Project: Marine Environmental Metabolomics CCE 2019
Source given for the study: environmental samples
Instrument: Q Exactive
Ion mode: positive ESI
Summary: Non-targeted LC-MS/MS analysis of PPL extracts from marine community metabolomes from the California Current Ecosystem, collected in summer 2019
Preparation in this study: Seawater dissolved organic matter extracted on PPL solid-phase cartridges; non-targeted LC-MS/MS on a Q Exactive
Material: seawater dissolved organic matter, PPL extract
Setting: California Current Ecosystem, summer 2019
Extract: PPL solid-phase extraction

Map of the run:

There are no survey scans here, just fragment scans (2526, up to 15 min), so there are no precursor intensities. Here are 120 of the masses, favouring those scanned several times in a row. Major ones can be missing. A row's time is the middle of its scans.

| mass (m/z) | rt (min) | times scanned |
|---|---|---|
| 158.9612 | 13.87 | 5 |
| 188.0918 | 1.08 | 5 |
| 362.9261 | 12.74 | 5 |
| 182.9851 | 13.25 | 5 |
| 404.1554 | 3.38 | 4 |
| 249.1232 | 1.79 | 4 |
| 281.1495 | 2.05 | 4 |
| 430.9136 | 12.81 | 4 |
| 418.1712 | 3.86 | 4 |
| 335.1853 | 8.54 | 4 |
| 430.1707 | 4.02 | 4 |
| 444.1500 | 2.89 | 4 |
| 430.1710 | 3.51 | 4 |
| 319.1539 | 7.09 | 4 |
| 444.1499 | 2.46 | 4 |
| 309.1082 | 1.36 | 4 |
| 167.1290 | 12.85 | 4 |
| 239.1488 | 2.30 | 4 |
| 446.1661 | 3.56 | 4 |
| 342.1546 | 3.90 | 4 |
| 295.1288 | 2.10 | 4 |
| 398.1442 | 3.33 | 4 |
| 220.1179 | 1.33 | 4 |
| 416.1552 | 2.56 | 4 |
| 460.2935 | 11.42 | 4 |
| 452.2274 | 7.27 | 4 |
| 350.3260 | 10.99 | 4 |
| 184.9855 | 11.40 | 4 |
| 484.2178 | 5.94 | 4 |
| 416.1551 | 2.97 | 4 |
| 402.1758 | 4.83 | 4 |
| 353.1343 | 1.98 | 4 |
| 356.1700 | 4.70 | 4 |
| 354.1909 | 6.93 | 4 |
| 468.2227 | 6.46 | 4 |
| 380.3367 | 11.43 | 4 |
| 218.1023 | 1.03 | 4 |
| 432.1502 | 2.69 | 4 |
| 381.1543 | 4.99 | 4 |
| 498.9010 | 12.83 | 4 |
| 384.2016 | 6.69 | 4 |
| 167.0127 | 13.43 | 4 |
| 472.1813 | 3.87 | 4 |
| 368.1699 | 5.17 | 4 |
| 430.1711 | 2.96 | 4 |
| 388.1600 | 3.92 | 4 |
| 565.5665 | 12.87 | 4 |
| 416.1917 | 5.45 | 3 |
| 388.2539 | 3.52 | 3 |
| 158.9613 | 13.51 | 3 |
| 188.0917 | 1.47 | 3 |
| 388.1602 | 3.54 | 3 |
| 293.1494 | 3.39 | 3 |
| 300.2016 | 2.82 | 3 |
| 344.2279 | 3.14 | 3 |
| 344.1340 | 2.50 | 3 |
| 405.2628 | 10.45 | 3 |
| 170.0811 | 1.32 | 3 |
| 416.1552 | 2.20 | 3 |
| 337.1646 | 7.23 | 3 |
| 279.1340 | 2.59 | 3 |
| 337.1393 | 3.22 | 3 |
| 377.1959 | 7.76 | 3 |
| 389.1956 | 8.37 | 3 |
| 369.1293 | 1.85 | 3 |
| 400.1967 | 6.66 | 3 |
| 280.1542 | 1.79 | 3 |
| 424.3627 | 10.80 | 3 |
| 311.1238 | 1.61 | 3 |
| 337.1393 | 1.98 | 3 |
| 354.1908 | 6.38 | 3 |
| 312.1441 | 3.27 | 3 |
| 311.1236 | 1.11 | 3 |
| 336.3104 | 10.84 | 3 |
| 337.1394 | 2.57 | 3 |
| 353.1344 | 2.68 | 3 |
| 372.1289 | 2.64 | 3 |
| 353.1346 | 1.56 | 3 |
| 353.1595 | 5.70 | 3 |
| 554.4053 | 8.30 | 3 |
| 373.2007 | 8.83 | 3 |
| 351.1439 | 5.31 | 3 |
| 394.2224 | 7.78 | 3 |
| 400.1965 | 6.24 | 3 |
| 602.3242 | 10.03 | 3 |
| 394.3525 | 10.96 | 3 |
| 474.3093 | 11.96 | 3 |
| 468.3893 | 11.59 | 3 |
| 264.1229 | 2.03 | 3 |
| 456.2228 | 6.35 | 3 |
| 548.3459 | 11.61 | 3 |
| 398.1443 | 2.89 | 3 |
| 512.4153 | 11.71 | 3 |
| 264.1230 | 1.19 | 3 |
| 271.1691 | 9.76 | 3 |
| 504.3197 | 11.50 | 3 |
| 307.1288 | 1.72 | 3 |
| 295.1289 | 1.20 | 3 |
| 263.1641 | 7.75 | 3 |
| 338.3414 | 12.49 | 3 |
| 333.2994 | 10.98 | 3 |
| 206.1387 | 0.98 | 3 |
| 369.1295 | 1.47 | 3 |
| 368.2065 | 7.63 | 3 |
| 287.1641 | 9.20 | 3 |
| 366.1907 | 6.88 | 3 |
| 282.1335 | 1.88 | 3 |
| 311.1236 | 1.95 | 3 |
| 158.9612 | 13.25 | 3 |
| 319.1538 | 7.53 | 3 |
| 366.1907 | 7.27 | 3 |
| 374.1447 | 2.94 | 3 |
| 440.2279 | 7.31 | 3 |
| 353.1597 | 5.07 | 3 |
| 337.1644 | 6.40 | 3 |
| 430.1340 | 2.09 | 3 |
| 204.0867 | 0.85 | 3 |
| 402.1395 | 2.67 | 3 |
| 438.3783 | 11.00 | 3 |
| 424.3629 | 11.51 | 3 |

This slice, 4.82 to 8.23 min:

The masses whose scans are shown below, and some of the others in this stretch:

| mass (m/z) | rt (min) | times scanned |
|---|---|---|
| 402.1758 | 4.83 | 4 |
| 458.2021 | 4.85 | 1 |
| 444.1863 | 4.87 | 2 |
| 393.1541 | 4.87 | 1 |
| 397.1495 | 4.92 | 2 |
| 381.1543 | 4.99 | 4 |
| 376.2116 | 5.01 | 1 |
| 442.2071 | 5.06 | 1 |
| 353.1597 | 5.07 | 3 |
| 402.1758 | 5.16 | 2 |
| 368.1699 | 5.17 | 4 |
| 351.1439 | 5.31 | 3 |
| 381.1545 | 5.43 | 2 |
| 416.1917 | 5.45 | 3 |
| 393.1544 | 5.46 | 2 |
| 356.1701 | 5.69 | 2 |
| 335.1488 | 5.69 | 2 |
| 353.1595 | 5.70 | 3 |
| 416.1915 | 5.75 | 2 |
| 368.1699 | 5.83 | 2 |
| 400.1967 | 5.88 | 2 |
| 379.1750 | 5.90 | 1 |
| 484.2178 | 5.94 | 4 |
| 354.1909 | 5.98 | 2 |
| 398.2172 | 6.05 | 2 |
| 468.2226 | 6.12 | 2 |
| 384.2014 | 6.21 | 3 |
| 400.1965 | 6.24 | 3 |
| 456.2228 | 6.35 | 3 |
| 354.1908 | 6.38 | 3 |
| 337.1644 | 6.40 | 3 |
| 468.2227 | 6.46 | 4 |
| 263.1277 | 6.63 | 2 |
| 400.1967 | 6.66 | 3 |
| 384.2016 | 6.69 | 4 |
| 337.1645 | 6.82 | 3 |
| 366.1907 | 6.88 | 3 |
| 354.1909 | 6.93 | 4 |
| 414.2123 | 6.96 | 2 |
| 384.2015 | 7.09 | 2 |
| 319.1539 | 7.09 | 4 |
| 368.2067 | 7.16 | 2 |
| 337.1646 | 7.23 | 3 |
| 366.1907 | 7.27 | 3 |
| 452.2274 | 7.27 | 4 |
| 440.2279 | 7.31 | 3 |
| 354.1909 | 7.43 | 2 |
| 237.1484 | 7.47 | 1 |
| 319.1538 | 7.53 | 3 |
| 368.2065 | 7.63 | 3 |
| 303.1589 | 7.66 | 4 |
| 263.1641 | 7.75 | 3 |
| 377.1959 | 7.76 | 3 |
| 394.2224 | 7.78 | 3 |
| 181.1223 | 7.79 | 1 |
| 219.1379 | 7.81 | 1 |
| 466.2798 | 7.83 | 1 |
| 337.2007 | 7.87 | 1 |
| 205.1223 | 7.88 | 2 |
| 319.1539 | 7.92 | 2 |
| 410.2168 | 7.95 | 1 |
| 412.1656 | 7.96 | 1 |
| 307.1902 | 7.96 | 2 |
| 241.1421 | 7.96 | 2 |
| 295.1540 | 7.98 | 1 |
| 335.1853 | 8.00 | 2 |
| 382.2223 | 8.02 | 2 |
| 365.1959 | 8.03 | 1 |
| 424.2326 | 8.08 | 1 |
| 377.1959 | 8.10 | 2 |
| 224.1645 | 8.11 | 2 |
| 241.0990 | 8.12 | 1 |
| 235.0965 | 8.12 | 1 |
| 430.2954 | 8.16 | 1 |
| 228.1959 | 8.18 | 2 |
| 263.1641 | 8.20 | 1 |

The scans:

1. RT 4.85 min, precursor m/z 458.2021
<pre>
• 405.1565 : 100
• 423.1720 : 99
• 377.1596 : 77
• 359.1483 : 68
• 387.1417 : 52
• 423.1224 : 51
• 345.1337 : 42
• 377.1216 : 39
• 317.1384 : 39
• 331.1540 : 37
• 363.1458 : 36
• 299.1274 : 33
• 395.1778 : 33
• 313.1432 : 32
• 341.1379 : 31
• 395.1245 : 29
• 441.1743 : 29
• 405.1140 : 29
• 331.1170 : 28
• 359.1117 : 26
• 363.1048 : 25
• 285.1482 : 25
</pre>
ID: Ion C21H32NO10+, likely [M+NH4]+ of C21H28O10; structure open.

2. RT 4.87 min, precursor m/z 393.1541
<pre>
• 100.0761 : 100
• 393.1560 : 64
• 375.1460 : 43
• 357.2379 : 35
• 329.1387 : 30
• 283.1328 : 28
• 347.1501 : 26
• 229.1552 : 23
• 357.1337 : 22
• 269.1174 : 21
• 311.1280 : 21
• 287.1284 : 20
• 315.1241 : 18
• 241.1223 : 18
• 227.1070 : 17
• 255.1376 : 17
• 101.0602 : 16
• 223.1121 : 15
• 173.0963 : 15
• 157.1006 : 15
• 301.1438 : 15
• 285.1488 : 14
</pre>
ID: Assigned ions: 375.1460 C20H23O7+, 347.1501 C19H23O6+, 329.1387 C19H21O5+, 283.1328 C18H19O3+. Best ion formula, uncertain: C20H25O8+.
Ranked candidates for C20H24O8 [M+H]+:
  C=C1C(O)C2(O)OCC34C(CC5C(C)=CC(=O)C(O)C5(C)C23)OC(=O)C(O)C14 (7%)
  CC1=CC(=O)C(O)C2(C)C1CC1OC(=O)C(C)C(CC(=O)O)C13COC(=O)C23 (5%)
  other (88%)

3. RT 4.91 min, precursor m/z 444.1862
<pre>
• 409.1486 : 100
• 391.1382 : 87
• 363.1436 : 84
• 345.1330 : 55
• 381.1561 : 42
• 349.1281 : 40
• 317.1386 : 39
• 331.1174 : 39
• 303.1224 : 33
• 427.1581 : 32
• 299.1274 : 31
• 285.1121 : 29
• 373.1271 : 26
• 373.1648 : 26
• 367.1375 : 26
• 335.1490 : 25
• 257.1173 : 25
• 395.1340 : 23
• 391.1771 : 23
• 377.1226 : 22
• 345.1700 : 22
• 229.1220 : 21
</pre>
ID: Peaks explained: 381.1561 C19H25O8+, 363.1436 C19H23O7+, 345.1330 C19H21O6+. Ion C20H30NO10+, likely [M+NH4]+ of C20H26O10; structure open.

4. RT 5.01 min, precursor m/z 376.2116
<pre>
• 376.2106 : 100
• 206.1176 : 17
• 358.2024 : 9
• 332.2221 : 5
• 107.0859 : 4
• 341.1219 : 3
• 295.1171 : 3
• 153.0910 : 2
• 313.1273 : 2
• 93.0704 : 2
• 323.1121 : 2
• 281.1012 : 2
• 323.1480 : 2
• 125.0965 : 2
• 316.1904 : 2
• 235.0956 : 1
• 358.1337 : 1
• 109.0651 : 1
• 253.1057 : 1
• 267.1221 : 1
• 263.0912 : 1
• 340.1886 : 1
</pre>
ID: Candidate ion formulas, none certain: C21H30NO5+ 0.94. The first would be C21H29NO5 as [M+H]+. Assuming C21H30NO5+: assigned product ions: 358.2024 C21H28NO4+, 332.2221 C20H30NO3+, 206.1176 C12H16NO2+, 153.0910 C9H13O2+, 107.0859 C8H11+, 93.0704 C7H9+. Mass differences fit H2O to 358.2024, CO2 to 332.2221.

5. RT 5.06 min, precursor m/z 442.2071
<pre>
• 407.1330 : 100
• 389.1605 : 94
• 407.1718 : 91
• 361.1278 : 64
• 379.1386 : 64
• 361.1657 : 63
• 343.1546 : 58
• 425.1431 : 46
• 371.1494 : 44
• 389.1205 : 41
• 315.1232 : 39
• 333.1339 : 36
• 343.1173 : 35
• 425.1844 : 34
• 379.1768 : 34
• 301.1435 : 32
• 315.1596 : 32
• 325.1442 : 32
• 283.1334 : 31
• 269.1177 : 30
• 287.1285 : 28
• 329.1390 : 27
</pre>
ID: Fragment formulas: 407.1718 C21H27O8+, 389.1605 C21H25O7+, 379.1386 C19H23O8+. Ion C21H32NO9+, likely [M+NH4]+ of C21H28O9; structure open.

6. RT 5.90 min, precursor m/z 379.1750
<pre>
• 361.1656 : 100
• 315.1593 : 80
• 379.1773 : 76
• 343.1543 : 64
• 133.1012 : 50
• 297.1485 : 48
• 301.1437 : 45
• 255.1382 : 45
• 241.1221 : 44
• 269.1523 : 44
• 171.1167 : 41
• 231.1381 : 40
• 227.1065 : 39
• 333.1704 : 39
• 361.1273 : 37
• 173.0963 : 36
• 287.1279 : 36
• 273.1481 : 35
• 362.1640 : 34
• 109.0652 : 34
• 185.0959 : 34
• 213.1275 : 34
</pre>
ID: Assigned product ions: 361.1656 C20H25O6+, 315.1593 C19H23O4+. The ion is C20H27O7+.

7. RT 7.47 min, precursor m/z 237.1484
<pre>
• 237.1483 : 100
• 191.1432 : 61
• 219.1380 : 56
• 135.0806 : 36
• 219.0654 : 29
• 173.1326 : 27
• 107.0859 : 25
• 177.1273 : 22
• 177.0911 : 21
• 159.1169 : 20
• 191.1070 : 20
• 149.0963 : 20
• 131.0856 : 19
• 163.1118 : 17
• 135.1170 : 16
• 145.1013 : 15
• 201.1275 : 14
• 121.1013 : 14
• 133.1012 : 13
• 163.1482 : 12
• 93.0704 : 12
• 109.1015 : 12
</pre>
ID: Assigned product ions: 219.1380 C14H19O2+, 191.1432 C13H19O+. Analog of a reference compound (CC(C(=O)O)=C1CCC2(C)CCC(=O)C(C)C2C1=O); mass difference -27.9949, -CO. Likely C14H20O3, observed as [M+H]+. The formula is firmer than the structure.

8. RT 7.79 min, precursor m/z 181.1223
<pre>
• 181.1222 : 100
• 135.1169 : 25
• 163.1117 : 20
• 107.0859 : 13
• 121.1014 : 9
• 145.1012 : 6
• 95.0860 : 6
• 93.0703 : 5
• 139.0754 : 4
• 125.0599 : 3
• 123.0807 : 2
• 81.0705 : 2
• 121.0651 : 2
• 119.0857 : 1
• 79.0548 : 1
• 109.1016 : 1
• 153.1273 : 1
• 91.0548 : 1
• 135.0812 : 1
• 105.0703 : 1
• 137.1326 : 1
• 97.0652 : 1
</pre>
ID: Assigned ions: 163.1117 C11H15O+, 135.1169 C10H15+, 121.1014 C9H13+, 107.0859 C8H11+. Neutral formula C11H16O2 ([M+H]+); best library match Dihydroactinidiolide, SMILES CC1(C)CCCC2(C)OC(=O)C=C12.

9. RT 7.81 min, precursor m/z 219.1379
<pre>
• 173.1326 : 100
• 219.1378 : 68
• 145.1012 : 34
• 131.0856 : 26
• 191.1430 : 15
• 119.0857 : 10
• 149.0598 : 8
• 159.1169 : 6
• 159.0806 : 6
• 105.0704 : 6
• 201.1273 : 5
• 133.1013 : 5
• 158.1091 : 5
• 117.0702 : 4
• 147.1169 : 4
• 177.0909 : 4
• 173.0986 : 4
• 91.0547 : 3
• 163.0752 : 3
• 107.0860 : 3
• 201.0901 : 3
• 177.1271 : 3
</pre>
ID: Peaks explained: 173.1326 C13H17+, 131.0856 C10H11+. The ion is C14H19O2+.

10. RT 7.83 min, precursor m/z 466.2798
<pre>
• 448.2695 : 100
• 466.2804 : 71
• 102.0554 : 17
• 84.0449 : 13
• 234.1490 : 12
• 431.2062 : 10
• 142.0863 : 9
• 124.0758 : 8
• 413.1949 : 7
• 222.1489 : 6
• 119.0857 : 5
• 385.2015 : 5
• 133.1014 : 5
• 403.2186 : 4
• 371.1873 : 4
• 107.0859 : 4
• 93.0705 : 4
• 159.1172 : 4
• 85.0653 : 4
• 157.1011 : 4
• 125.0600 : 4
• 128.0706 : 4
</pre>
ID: Assigned ions: 448.2695 C25H38NO6+, 102.0554 C4H8NO2+, 84.0449 C4H6NO+. The ion is C25H40NO7+.

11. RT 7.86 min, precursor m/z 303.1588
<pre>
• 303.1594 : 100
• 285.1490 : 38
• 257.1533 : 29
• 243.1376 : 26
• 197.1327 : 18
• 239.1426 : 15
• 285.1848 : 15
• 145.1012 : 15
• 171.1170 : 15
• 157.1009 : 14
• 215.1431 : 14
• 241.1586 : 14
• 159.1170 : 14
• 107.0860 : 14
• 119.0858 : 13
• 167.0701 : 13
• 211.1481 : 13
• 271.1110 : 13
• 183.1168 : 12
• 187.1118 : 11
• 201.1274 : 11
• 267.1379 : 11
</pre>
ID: Fragments: 285.1490 C18H21O3+, 197.1327 C15H17+. The ion is C18H23O4+.

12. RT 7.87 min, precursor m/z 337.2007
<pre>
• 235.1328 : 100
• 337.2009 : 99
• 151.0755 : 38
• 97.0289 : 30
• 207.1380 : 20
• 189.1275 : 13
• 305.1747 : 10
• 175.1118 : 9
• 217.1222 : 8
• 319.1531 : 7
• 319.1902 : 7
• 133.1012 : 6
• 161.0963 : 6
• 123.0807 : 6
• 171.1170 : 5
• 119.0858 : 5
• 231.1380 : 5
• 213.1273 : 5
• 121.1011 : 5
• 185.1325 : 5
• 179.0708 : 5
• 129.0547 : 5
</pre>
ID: Assigned product ions: 235.1328 C14H19O3+, 207.1380 C13H19O2+, 151.0755 C9H11O2+, 97.0289 C5H5O2+. Ion C19H29O5+, likely [M+H]+ of C19H28O5; structure open.

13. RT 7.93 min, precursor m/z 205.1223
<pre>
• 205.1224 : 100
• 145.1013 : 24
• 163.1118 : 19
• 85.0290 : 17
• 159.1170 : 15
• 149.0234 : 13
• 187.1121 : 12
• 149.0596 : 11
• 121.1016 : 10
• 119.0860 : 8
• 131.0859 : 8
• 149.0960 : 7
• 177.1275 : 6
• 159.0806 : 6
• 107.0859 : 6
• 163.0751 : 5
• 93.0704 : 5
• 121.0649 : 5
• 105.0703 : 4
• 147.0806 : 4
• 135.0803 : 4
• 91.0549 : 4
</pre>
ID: Assigned product ions: 163.1118 C11H15O+, 159.1170 C12H15+, 85.0290 C4H5O2+. The ion is C13H17O2+.

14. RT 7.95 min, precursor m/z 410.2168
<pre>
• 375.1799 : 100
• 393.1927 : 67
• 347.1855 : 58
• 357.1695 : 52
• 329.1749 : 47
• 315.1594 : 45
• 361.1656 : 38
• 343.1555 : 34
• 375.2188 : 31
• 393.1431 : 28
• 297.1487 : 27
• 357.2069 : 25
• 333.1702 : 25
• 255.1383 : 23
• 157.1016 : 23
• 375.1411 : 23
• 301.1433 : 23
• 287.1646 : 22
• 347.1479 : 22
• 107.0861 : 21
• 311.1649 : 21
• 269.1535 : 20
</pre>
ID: Peaks explained: 393.1927 C21H29O7+, 375.1799 C21H27O6+, 357.1695 C21H25O5+, 347.1855 C20H27O5+, 329.1749 C20H25O4+, 315.1594 C19H23O4+. Ion C21H32NO7+, likely [M+NH4]+ of C21H28O7; structure open.

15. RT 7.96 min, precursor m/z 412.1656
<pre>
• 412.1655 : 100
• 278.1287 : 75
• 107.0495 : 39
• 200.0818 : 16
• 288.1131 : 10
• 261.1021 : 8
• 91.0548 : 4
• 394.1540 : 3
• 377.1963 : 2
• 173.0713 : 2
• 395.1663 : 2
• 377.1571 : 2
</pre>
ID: Characteristic ions: 107.0495 hydroxybenzyl. [M+H]+ of Coelenteramide (C25H21N3O3); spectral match. OC(Cc1ccc(O)cc1)=Nc1ncc(-c2ccc(O)cc2)nc1Cc1ccccc1

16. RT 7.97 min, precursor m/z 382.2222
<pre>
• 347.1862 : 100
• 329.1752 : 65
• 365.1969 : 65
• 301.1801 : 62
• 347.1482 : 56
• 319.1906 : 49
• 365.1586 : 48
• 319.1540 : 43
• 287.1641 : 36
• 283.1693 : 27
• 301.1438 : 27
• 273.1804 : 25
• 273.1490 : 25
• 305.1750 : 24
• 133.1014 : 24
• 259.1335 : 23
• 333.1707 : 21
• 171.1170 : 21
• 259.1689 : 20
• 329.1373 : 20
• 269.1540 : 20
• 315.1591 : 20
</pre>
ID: Fragment formulas: 347.1862 C20H27O5+, 329.1752 C20H25O4+. Ion C20H32NO6+, likely [M+NH4]+ of C20H28O6; structure open.

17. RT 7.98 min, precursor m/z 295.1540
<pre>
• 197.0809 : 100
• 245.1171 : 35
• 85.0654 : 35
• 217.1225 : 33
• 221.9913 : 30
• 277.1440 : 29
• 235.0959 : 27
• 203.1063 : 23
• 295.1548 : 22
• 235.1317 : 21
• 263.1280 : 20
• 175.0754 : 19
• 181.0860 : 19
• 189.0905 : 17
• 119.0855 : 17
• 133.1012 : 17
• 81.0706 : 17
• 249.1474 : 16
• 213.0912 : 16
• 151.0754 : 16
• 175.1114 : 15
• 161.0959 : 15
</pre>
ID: Fragments: 245.1171 C15H17O3+, 217.1225 C14H17O2+, 197.0809 C10H13O4+, 85.0654 C5H9O+. Ion C16H23O5+, likely [M+H]+ of C16H22O5; structure open.
Ranked candidates for C16H22O5 [M+H]+:
  COC1=C(OC)C(=O)C(CC=C(C)CCCO)=C(C)C1=O (21%)
  other (79%)

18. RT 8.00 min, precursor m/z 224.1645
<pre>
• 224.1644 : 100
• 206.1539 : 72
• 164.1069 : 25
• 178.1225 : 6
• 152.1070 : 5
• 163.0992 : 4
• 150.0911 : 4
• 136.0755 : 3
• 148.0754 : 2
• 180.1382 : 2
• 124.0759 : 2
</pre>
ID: Fragments: 206.1539 C13H20NO+, 178.1225 C11H16NO+, 164.1069 C10H14NO+. Ion C13H22NO2+, likely [M+H]+ of C13H21NO2; structure open.

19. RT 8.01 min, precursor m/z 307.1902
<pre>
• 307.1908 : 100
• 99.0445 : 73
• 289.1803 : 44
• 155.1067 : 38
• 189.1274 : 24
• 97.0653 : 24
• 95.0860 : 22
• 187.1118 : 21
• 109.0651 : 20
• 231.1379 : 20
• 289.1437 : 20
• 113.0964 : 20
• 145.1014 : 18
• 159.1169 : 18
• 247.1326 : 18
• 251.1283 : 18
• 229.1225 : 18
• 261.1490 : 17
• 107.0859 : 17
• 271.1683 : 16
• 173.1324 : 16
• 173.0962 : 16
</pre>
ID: Assigned ions: 289.1803 C18H25O3+, 189.1274 C13H17O+, 155.1067 C9H15O2+, 99.0445 C5H7O2+, 97.0653 C6H9O+, 95.0860 C7H11+. The ion is C18H27O4+.

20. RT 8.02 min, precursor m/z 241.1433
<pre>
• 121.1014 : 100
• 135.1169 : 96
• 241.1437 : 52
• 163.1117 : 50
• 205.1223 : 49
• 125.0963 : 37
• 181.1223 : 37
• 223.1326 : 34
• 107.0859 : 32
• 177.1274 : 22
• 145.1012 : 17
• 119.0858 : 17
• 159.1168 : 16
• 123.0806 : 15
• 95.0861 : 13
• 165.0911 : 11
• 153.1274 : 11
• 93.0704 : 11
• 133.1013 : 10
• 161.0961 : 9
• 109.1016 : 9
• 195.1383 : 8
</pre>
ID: Fragment formulas: 205.1223 C13H17O2+, 163.1117 C11H15O+, 135.1169 C10H15+, 121.1014 C9H13+. Ion C13H21O4+, likely [M+H]+ of C13H20O4; structure open.

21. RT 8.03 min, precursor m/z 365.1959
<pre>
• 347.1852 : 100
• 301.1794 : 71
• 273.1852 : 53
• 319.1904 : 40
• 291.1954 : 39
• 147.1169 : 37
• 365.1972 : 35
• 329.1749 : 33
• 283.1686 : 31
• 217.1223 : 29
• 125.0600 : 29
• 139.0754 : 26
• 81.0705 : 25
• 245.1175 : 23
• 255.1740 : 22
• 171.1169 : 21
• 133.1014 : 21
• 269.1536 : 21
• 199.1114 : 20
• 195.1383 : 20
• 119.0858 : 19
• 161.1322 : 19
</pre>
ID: Comes out with scan 16, and the two masses fit one molecule, C20H28O6, as [M+NH4]+ there and [M+H]+ here. That would make the ion C20H29O6+.

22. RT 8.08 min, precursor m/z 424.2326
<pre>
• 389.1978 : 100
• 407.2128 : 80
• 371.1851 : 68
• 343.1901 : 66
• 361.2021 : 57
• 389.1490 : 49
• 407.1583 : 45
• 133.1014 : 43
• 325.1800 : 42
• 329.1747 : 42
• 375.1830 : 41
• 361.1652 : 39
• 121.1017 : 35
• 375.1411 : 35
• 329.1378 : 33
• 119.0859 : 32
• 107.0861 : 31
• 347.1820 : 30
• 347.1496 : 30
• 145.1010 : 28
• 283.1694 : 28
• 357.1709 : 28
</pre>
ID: Fragment formulas: 389.1978 C22H29O6+, 371.1851 C22H27O5+, 361.2021 C21H29O5+, 343.1901 C21H27O4+, 325.1800 C21H25O3+, 133.1014 C10H13+. Ion C22H34NO7+, likely [M+NH4]+ of C22H30O7; structure open.

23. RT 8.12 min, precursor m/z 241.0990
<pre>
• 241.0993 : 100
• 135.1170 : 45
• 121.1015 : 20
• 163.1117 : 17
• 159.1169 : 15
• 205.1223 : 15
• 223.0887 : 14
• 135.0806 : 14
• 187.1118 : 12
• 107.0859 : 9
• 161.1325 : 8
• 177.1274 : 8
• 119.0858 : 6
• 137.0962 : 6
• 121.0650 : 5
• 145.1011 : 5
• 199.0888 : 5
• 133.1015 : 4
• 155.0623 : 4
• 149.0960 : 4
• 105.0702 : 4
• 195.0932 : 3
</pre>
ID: Fragments: 135.1170 C10H15+, 121.1015 C9H13+. The ion is C13H18ClO2+.

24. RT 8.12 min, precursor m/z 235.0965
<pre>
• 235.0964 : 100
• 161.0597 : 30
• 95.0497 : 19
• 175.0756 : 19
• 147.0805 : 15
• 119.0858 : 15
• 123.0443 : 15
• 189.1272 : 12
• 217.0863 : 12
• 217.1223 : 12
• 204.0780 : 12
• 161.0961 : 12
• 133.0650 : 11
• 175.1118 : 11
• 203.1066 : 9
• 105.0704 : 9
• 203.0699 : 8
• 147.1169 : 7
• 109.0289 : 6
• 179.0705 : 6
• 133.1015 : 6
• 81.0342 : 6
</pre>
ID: Peaks explained: 175.0756 C11H11O2+, 161.0597 C10H9O2+, 147.0805 C10H11O+, 123.0443 C7H7O2+, 119.0858 C9H11+, 95.0497 C6H7O+. The ion is C13H15O4+.

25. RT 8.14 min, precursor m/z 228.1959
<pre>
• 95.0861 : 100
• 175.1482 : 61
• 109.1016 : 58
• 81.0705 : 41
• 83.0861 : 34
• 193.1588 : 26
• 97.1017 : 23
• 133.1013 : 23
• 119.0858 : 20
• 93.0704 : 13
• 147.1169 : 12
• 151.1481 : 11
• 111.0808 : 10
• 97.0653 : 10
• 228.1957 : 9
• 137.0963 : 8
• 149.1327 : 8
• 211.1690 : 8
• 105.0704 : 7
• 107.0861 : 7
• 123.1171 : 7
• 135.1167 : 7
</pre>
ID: Assigned product ions: 175.1482 C13H19+, 95.0861 C7H11+. The ion is C13H26NO2+.

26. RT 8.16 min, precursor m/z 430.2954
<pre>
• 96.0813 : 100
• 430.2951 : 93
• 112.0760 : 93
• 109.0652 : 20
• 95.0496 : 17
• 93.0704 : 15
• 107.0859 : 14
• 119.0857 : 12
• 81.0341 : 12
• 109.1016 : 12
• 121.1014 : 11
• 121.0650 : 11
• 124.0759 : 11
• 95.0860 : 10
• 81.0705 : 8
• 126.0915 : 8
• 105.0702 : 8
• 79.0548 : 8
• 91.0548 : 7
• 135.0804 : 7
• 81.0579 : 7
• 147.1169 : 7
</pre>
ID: Assigned ions: 112.0760 C6H10NO+, 109.0652 C7H9O+, 107.0859 C8H11+, 96.0813 C6H10N+, 95.0496 C6H7O+, 93.0704 C7H9+. The ion is C26H40NO4+.

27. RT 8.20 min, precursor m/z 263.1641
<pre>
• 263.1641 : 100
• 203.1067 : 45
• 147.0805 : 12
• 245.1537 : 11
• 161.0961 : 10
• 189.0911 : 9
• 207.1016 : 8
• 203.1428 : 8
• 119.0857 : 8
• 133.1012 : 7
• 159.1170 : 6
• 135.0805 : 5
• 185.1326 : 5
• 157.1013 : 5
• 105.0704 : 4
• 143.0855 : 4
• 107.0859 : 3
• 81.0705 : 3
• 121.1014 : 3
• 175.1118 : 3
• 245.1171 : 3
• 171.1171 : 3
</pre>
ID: Fragments: 245.1537 C16H21O2+, 203.1067 C13H15O2+, 161.0961 C11H13O+, 147.0805 C10H11O+. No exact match. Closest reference: Damsin, C=C1C(=O)OC2C1CCC(C)C1CCC(=O)C12C ([M+H]+ 249.1485), shifted by +14.0157 (+CH2). Likely C16H22O3, observed as [M+H]+. Treat the relationship as a lead only.

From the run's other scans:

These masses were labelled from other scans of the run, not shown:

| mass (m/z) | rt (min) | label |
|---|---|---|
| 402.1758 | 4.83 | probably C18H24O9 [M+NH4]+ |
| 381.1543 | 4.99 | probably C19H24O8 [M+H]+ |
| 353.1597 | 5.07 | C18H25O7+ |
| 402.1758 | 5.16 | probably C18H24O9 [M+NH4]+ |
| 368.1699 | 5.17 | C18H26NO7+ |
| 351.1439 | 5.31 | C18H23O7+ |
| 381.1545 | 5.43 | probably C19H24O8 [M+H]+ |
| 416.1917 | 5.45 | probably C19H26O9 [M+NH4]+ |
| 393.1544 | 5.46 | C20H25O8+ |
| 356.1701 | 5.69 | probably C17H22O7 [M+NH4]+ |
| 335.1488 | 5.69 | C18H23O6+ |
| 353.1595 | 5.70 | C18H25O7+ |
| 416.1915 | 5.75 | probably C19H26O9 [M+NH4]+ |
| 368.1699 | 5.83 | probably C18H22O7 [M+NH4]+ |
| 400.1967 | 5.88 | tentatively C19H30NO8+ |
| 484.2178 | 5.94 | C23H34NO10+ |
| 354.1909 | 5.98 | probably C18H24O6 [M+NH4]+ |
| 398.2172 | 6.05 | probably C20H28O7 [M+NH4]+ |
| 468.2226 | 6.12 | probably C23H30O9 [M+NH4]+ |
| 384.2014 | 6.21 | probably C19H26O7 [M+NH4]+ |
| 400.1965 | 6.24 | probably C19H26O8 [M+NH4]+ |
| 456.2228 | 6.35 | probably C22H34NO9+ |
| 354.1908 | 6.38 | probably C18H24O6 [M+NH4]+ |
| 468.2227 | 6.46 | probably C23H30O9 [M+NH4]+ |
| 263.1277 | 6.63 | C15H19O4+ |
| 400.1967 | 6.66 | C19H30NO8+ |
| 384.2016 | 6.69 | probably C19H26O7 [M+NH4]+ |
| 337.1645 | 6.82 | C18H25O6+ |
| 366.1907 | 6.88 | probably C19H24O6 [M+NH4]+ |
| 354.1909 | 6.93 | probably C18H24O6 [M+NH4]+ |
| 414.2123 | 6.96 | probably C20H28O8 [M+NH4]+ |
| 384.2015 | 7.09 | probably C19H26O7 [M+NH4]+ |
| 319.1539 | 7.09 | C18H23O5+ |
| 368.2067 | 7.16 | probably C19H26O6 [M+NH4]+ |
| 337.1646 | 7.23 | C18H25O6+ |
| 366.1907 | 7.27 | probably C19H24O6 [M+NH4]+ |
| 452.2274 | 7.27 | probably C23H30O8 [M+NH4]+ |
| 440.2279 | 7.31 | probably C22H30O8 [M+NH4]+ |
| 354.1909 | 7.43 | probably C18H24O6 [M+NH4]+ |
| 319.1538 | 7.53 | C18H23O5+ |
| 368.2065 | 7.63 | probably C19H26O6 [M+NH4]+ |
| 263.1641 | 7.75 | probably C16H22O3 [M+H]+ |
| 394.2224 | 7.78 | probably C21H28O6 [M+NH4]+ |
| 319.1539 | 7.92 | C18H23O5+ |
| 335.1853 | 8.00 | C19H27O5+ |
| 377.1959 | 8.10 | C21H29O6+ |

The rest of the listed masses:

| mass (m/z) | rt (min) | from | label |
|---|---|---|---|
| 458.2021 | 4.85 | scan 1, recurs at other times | probably C21H28O10 [M+NH4]+ (perhaps background, or a peak's tail) |
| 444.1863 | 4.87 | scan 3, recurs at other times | probably C20H26O10 [M+NH4]+ (perhaps background, or a peak's tail) |
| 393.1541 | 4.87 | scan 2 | tentatively C20H25O8+ |
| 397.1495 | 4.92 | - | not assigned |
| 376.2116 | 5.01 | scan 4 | not assigned |
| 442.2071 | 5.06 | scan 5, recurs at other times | probably C21H28O9 [M+NH4]+ (perhaps background, or a peak's tail) |
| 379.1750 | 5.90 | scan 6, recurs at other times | C20H27O7+ (perhaps background, or a peak's tail) |
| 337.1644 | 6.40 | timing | probably [M+H]+ of the molecule that gives 354.1908 (C18H24O6) |
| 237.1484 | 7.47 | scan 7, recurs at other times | probably C14H20O3 [M+H]+ (perhaps background, or a peak's tail) |
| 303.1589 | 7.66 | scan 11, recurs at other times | C18H23O4+ (perhaps background, or a peak's tail) |
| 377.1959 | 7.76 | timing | probably [M+H]+ of the molecule that gives 394.2224 (C21H28O6) |
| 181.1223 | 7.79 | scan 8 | putatively Dihydroactinidiolide, C11H16O2 [M+H]+ |
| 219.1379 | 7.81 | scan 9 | C14H19O2+ |
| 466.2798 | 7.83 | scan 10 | C25H40NO7+ |
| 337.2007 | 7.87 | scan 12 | probably C19H28O5 [M+H]+ |
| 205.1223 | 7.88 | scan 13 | C13H17O2+ |
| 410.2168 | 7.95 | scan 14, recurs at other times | probably C21H28O7 [M+NH4]+ (perhaps background, or a peak's tail) |
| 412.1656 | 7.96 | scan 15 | putatively Coelenteramide, C25H21N3O3 [M+H]+ |
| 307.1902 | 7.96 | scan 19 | C18H27O4+ |
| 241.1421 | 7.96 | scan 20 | probably C13H20O4 [M+H]+ |
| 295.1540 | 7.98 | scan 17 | probably C16H22O5 [M+H]+ |
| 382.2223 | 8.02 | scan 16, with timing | probably [M+NH4]+ of the molecule that gives 365.1959 (C20H28O6) |
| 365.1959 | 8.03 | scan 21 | probably C20H28O6 [M+H]+ |
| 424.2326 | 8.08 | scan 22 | probably C22H30O7 [M+NH4]+ |
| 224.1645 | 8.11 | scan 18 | probably C13H21NO2 [M+H]+ |
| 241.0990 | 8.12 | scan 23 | C13H18ClO2+ |
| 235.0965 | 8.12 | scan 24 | C13H15O4+ |
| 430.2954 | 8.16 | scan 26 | C26H40NO4+ |
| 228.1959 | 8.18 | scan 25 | C13H26NO2+ |
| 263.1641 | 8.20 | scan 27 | probably C16H22O3 [M+H]+ |

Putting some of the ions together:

- At 6.38 min, 2 masses probably come from one molecule, C18H24O6: 354.1908 [M+NH4]+ and 337.1644 [M+H]+.
- At 7.78 min, 2 masses probably come from one molecule, C21H28O6: 394.2224 [M+NH4]+ and 377.1959 [M+H]+.
- At 8.03 min, 2 masses probably come from one molecule, C20H28O6: 365.1959 [M+H]+ and 382.2223 [M+NH4]+.